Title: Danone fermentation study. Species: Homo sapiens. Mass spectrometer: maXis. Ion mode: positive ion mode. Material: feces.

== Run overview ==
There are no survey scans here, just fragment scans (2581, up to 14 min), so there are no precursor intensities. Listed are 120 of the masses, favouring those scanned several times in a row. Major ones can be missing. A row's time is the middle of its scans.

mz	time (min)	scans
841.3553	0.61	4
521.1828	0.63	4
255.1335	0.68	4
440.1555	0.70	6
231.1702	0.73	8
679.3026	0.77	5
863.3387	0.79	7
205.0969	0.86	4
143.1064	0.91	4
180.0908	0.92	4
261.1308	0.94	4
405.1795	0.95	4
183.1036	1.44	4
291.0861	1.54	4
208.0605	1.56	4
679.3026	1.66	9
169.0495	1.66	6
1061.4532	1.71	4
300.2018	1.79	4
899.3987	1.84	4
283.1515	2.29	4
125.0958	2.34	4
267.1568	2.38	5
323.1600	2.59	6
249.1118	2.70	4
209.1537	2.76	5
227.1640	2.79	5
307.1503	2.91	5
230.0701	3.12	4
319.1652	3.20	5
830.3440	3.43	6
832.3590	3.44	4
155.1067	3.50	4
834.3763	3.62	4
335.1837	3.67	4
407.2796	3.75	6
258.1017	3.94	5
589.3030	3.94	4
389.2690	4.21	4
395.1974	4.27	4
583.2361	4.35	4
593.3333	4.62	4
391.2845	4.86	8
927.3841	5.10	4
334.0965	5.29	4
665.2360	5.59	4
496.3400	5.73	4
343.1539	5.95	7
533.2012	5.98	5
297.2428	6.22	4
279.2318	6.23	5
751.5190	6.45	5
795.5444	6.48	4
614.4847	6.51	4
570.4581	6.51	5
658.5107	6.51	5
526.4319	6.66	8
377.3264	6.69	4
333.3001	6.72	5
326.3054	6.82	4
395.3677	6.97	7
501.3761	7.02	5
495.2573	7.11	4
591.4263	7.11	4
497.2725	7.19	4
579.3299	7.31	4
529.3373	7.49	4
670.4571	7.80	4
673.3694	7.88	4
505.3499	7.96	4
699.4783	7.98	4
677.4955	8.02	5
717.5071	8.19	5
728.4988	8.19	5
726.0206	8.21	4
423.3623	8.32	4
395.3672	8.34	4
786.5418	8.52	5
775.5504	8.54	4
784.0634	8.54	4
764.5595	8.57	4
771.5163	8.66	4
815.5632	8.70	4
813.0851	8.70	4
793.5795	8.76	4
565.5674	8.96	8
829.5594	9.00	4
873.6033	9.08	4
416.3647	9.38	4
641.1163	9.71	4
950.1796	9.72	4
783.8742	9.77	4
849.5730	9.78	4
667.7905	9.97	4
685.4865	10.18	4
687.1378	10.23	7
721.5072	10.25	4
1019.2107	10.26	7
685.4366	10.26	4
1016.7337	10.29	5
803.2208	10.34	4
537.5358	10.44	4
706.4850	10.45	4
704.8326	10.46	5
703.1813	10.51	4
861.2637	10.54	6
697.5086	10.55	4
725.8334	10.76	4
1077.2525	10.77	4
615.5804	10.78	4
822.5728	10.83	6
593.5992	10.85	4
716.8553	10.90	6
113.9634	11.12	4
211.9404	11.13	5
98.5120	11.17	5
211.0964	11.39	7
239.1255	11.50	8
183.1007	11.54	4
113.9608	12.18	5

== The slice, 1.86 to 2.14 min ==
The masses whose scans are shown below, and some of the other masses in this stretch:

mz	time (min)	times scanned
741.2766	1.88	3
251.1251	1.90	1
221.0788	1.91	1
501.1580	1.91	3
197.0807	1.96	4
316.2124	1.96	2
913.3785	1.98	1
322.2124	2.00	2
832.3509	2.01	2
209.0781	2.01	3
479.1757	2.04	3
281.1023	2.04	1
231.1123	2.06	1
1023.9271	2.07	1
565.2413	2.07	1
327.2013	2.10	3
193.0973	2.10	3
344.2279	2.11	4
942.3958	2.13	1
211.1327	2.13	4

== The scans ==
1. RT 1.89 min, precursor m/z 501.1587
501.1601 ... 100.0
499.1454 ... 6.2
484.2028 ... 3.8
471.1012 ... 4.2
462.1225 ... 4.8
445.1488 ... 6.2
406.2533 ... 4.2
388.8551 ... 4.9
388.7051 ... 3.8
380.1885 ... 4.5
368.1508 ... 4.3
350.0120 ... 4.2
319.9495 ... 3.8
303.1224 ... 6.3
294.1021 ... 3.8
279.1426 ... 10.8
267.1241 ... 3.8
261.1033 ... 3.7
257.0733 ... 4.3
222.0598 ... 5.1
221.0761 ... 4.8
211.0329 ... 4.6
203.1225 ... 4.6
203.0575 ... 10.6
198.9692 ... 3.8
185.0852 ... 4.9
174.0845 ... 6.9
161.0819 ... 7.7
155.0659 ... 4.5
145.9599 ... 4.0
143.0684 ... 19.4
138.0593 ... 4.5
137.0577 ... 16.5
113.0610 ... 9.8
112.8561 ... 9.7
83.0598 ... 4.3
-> Low-mass fragments fit 161.0819 C8H9N4+, 83.0598 C4H7N2+.

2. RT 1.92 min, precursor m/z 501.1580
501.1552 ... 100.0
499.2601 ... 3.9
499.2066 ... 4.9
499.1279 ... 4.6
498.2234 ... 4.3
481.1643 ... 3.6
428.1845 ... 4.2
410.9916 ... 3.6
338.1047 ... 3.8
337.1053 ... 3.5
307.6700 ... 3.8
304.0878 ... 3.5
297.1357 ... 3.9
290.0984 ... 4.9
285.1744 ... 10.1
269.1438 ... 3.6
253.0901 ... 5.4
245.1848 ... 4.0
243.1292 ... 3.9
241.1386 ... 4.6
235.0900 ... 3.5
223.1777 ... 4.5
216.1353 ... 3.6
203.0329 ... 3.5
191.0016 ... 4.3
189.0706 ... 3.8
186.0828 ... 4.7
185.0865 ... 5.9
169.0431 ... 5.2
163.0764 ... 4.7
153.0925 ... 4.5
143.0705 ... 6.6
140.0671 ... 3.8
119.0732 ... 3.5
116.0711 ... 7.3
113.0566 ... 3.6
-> Tentative composition C20H30NaO13+. This scan alone may not settle the call.

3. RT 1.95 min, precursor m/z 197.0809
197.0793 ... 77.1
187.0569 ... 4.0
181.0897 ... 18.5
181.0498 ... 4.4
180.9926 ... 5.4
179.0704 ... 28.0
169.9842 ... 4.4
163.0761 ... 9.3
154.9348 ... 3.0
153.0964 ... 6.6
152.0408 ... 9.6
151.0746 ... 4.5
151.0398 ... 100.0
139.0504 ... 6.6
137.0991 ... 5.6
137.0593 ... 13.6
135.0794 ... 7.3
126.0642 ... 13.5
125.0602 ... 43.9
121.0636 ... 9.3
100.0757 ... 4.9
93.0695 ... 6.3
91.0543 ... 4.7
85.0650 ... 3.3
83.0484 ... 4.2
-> Composition C10H13O4+; not identified further. This scan alone may not settle the call.

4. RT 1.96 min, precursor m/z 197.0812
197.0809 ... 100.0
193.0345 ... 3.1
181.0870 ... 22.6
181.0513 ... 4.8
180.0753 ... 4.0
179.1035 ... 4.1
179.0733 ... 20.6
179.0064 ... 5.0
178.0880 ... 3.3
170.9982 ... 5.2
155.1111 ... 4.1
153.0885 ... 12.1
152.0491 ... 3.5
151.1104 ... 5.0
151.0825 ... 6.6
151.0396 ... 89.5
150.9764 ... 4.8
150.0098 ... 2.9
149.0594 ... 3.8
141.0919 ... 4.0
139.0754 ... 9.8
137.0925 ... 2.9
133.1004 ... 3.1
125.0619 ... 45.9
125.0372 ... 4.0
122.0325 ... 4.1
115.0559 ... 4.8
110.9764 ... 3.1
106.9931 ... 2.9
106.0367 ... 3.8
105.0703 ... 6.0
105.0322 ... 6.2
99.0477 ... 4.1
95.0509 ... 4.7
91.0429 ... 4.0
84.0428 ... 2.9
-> Composition C10H13O4+; not identified further. This scan alone may not settle the call.

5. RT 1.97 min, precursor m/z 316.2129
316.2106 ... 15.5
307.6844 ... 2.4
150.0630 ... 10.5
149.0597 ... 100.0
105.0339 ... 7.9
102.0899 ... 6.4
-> Tentative composition C16H30NO5+. This scan alone may not settle the call.
Peak assignments: 105.0339 C7H5O+; 149.0597 C9H9O2+; 316.2106 C16H30NO5+ (precursor)

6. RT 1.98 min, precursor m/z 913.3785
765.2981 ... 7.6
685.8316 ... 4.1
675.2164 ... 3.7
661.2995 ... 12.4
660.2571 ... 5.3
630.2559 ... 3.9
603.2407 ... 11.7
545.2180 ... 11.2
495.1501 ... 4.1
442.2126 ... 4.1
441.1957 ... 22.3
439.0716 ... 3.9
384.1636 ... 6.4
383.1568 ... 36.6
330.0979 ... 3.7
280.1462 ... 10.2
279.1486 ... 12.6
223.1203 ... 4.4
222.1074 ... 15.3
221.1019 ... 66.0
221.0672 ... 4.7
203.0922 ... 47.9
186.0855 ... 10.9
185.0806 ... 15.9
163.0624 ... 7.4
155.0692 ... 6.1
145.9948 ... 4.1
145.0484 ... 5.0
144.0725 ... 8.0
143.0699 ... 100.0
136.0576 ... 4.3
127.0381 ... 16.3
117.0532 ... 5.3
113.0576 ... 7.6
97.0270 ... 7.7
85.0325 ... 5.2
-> Low-mass fragments fit 143.0699 C7H11O3+, 127.0381 C6H7O3+.

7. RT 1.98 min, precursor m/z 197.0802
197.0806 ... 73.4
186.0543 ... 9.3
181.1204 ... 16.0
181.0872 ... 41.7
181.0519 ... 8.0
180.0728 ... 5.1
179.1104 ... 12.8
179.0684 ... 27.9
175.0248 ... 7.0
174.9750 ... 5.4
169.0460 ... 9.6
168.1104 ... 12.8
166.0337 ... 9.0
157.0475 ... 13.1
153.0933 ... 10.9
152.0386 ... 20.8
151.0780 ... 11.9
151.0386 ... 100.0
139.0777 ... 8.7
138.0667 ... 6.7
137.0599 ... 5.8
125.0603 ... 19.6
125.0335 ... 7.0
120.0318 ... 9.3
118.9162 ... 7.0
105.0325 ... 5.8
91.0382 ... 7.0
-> Composition C10H13O4+; not identified further. This scan alone may not settle the call.

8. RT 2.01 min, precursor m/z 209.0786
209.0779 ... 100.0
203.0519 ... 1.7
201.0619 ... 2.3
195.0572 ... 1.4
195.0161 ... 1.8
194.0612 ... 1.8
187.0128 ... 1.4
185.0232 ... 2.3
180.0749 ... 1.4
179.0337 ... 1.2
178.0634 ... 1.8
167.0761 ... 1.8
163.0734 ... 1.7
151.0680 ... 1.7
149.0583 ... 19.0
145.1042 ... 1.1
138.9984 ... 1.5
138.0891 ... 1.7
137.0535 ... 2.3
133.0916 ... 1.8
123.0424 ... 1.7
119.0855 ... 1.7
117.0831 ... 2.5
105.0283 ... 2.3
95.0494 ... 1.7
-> Tentative composition C9H14NaO4+. This scan alone may not settle the call.
Peak assignments: 95.0494 C6H7O+ loss of C3H7NaO3; 149.0583 C9H9O2+; 163.0734 C8H12NaO2+ loss of CH2O2; 209.0779 C9H14NaO4+ (precursor)

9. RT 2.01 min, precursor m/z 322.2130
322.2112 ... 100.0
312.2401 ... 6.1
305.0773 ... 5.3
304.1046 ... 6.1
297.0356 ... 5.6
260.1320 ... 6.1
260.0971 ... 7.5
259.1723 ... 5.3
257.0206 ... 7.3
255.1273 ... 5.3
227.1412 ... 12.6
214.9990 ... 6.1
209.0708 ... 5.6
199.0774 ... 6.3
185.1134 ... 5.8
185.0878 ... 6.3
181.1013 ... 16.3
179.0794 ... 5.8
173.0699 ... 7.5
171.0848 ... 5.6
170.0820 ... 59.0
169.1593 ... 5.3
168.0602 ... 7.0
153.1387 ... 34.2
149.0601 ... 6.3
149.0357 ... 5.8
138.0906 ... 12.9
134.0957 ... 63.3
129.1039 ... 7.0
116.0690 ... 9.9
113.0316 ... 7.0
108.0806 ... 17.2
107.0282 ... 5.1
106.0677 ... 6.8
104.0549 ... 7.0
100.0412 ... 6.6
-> Low-mass fragments fit 138.0906 C8H12NO+, 134.0957 C9H12N+, 108.0806 C7H10N+.

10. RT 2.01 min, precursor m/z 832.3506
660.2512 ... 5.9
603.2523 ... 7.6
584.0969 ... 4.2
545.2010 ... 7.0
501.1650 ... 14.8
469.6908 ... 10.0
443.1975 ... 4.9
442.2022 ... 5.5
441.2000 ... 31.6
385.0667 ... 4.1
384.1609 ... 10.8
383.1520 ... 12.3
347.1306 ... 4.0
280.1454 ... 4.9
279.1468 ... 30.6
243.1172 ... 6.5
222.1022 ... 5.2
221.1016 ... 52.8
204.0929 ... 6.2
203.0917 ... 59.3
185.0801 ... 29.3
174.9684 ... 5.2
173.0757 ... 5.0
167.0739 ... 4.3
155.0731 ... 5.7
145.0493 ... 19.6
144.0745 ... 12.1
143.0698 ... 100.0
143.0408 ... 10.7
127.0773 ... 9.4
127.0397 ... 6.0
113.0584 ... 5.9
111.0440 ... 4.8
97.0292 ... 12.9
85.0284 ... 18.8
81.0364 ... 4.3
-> Low-mass fragments fit 145.0493 C6H9O4+, 143.0698 C7H11O3+, 85.0284 C4H5O2+.

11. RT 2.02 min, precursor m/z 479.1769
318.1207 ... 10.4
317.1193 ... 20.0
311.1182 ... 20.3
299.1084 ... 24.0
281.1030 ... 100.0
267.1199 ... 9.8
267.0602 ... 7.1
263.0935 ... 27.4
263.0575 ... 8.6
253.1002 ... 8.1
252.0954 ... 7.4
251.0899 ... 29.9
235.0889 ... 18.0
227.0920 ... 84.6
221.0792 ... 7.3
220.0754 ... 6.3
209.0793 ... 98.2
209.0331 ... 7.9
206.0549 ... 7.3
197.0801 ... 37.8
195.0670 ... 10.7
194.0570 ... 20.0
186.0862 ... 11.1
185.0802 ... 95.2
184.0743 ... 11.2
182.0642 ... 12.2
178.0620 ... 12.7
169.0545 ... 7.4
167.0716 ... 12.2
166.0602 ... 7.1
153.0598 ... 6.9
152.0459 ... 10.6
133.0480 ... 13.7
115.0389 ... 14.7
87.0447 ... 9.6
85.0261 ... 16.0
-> Composition C20H31O13+; not identified further. This scan alone may not settle the call.

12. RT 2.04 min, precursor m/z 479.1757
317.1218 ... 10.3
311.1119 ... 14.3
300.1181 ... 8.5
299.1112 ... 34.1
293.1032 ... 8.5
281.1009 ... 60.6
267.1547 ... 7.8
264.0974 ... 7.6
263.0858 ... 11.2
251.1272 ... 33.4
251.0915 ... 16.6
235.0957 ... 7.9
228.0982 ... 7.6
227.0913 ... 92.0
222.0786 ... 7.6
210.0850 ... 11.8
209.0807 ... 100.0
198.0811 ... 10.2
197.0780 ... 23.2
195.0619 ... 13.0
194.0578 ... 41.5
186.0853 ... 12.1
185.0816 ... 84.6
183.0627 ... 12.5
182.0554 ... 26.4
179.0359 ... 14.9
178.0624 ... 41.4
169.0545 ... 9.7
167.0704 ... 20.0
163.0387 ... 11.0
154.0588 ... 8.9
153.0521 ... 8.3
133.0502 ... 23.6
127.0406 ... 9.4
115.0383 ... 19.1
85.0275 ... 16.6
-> [M+H]+ of C20H30O13; probably Kelampayoside A, COc1cc(OC2OC(COC3OCC(O)(CO)C3O)C(O)C(O)C2O)cc(OC)c1OC or a near isomer.
Peak assignments: 85.0275 C4H5O2+; 115.0383 C5H7O3+; 163.0387 C9H7O3+; 167.0704 C9H11O3+; 178.0624 C10H10O3+•; 209.0807 C11H13O4+; 227.0913 C11H15O5+; 235.0957 C13H15O4+; 251.0915 C13H15O5+; 251.1272 C14H19O4+; 281.1009 C14H17O6+ loss of C6H14O7; 299.1112 C14H19O7+ loss of C6H12O6; 311.1119 C15H19O7+ loss of C5H12O6; 317.1218 C14H21O8+ loss of C6H10O5
Chance of each structure for C20H30O13 [M+H]+: 0.24 Kelampayoside A, COc1cc(OC2OC(COC3OCC(O)(CO)C3O)C(O)C(O)C2O)cc(OC)c1OC; 0.03 COc1cc(OC2OC(COC3OCC(O)C(O)C3O)C(O)C(O)C2O)cc(OC)c1OC; 0.73 not listed

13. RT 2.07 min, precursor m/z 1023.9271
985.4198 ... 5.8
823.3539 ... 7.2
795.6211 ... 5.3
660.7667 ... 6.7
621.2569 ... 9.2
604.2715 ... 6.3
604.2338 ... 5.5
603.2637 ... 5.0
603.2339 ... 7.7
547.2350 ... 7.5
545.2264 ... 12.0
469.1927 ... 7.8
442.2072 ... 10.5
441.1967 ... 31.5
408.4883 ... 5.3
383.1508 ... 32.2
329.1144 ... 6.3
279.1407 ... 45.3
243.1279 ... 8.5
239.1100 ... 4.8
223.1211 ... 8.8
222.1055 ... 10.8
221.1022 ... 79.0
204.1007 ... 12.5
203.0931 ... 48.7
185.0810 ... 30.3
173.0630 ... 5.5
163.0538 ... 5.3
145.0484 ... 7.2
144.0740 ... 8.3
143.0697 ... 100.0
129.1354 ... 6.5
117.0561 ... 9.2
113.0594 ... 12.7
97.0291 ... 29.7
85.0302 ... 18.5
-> Low-mass fragments fit 143.0697 C7H11O3+, 113.0594 C6H9O2+.

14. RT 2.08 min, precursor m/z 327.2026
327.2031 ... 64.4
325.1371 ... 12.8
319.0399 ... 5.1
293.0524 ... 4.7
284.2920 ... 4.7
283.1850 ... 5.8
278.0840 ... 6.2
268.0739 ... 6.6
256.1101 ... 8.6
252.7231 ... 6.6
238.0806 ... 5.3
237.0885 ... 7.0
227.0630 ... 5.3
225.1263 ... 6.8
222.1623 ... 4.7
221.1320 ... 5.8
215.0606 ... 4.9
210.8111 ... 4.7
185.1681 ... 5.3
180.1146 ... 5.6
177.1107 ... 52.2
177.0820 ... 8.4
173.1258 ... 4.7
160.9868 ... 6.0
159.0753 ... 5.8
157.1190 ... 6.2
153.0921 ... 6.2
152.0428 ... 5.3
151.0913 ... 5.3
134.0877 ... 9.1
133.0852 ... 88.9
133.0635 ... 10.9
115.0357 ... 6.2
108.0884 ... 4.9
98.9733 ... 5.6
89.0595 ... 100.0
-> Ranked ion formulas (unconfirmed): C15H27N4O4+ 0.13. Low-mass fragments fit 133.0852 C6H13O3+, 89.0595 C4H9O2+.

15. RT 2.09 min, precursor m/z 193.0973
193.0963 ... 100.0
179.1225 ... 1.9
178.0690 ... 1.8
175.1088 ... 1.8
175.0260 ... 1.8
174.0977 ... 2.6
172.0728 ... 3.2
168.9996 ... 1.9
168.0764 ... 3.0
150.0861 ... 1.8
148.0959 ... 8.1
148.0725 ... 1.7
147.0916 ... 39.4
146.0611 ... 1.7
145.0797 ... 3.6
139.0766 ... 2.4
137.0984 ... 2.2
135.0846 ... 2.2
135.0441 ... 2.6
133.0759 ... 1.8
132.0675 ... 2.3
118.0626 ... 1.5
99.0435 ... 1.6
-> Tentative composition C10H13N2O2+. This spectrum alone may not be enough to confirm it.
Peak assignments: 99.0435 C5H7O2+ loss of C5H6N2; 133.0759 C8H9N2+ loss of C2H4O2; 135.0441 C8H7O2+ loss of C2H6N2; 147.0916 C9H11N2+ loss of CH2O2; 193.0963 C10H13N2O2+ (precursor)

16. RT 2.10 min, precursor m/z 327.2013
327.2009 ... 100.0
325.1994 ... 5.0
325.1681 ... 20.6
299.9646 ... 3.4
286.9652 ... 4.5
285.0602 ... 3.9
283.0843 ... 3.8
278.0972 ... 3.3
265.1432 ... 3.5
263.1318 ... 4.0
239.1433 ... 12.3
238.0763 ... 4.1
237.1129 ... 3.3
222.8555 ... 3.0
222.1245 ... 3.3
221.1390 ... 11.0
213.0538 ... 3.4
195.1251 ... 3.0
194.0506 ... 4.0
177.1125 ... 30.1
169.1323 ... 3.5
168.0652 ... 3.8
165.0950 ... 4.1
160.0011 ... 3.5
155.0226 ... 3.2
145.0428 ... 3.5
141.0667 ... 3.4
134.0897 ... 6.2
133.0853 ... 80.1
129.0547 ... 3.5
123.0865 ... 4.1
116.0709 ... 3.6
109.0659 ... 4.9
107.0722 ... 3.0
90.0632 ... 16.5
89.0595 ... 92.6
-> C14H30O8, seen as [M+H]+; assigned to heptaethylene glycol, OCCOCCOCCOCCOCCOCCOCCO. This scan alone may not settle the call.
Peak assignments: 89.0595 C4H9O2+ (*CCOCCO); 133.0853 C6H13O3+ (*CCOCCOCCO)
Chance of each structure for C14H30O8 [M+H]+: 0.93 heptaethylene glycol, OCCOCCOCCOCCOCCOCCOCCO; 0.07 not listed

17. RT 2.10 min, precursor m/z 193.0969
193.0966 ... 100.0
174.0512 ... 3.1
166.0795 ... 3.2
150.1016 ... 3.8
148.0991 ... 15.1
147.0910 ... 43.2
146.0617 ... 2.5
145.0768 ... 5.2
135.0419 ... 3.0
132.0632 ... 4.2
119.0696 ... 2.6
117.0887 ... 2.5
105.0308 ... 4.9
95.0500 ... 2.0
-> Tentative composition C10H13N2O2+. This spectrum alone may not be enough to confirm it.
Peak assignments: 147.0910 C9H11N2+ loss of CH2O2; 148.0991 C9H12N2+•; 193.0966 C10H13N2O2+ (precursor)

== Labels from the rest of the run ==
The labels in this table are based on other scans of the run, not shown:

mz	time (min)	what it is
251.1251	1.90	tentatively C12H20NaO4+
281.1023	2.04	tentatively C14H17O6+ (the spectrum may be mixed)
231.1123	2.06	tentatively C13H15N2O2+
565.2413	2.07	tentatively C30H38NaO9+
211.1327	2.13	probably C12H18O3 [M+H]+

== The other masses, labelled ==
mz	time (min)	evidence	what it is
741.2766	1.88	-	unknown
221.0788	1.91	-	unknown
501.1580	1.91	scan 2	tentatively C20H30NaO13+
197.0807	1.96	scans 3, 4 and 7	probably C10H13O4+
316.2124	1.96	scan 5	tentatively C16H30NO5+
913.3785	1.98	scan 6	unknown
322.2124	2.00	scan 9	unknown
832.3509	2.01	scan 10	unknown
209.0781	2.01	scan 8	tentatively C9H14NaO4+
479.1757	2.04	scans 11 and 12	likely Kelampayoside A or an isomer, C20H30O13 [M+H]+
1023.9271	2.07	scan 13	unknown
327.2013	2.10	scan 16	likely heptaethylene glycol, C14H30O8 [M+H]+, usually a lab contaminant
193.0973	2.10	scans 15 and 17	tentatively C10H13N2O2+
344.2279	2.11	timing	probably [M+NH4]+ of the molecule that gives 327.2013 (likely heptaethylene glycol), usually a lab contaminant
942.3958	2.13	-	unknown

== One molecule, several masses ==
- At 2.10 min, 2 masses probably come from one molecule, likely heptaethylene glycol (C14H30O8), usually a lab contaminant: 327.2013 [M+H]+ and 344.2279 [M+NH4]+.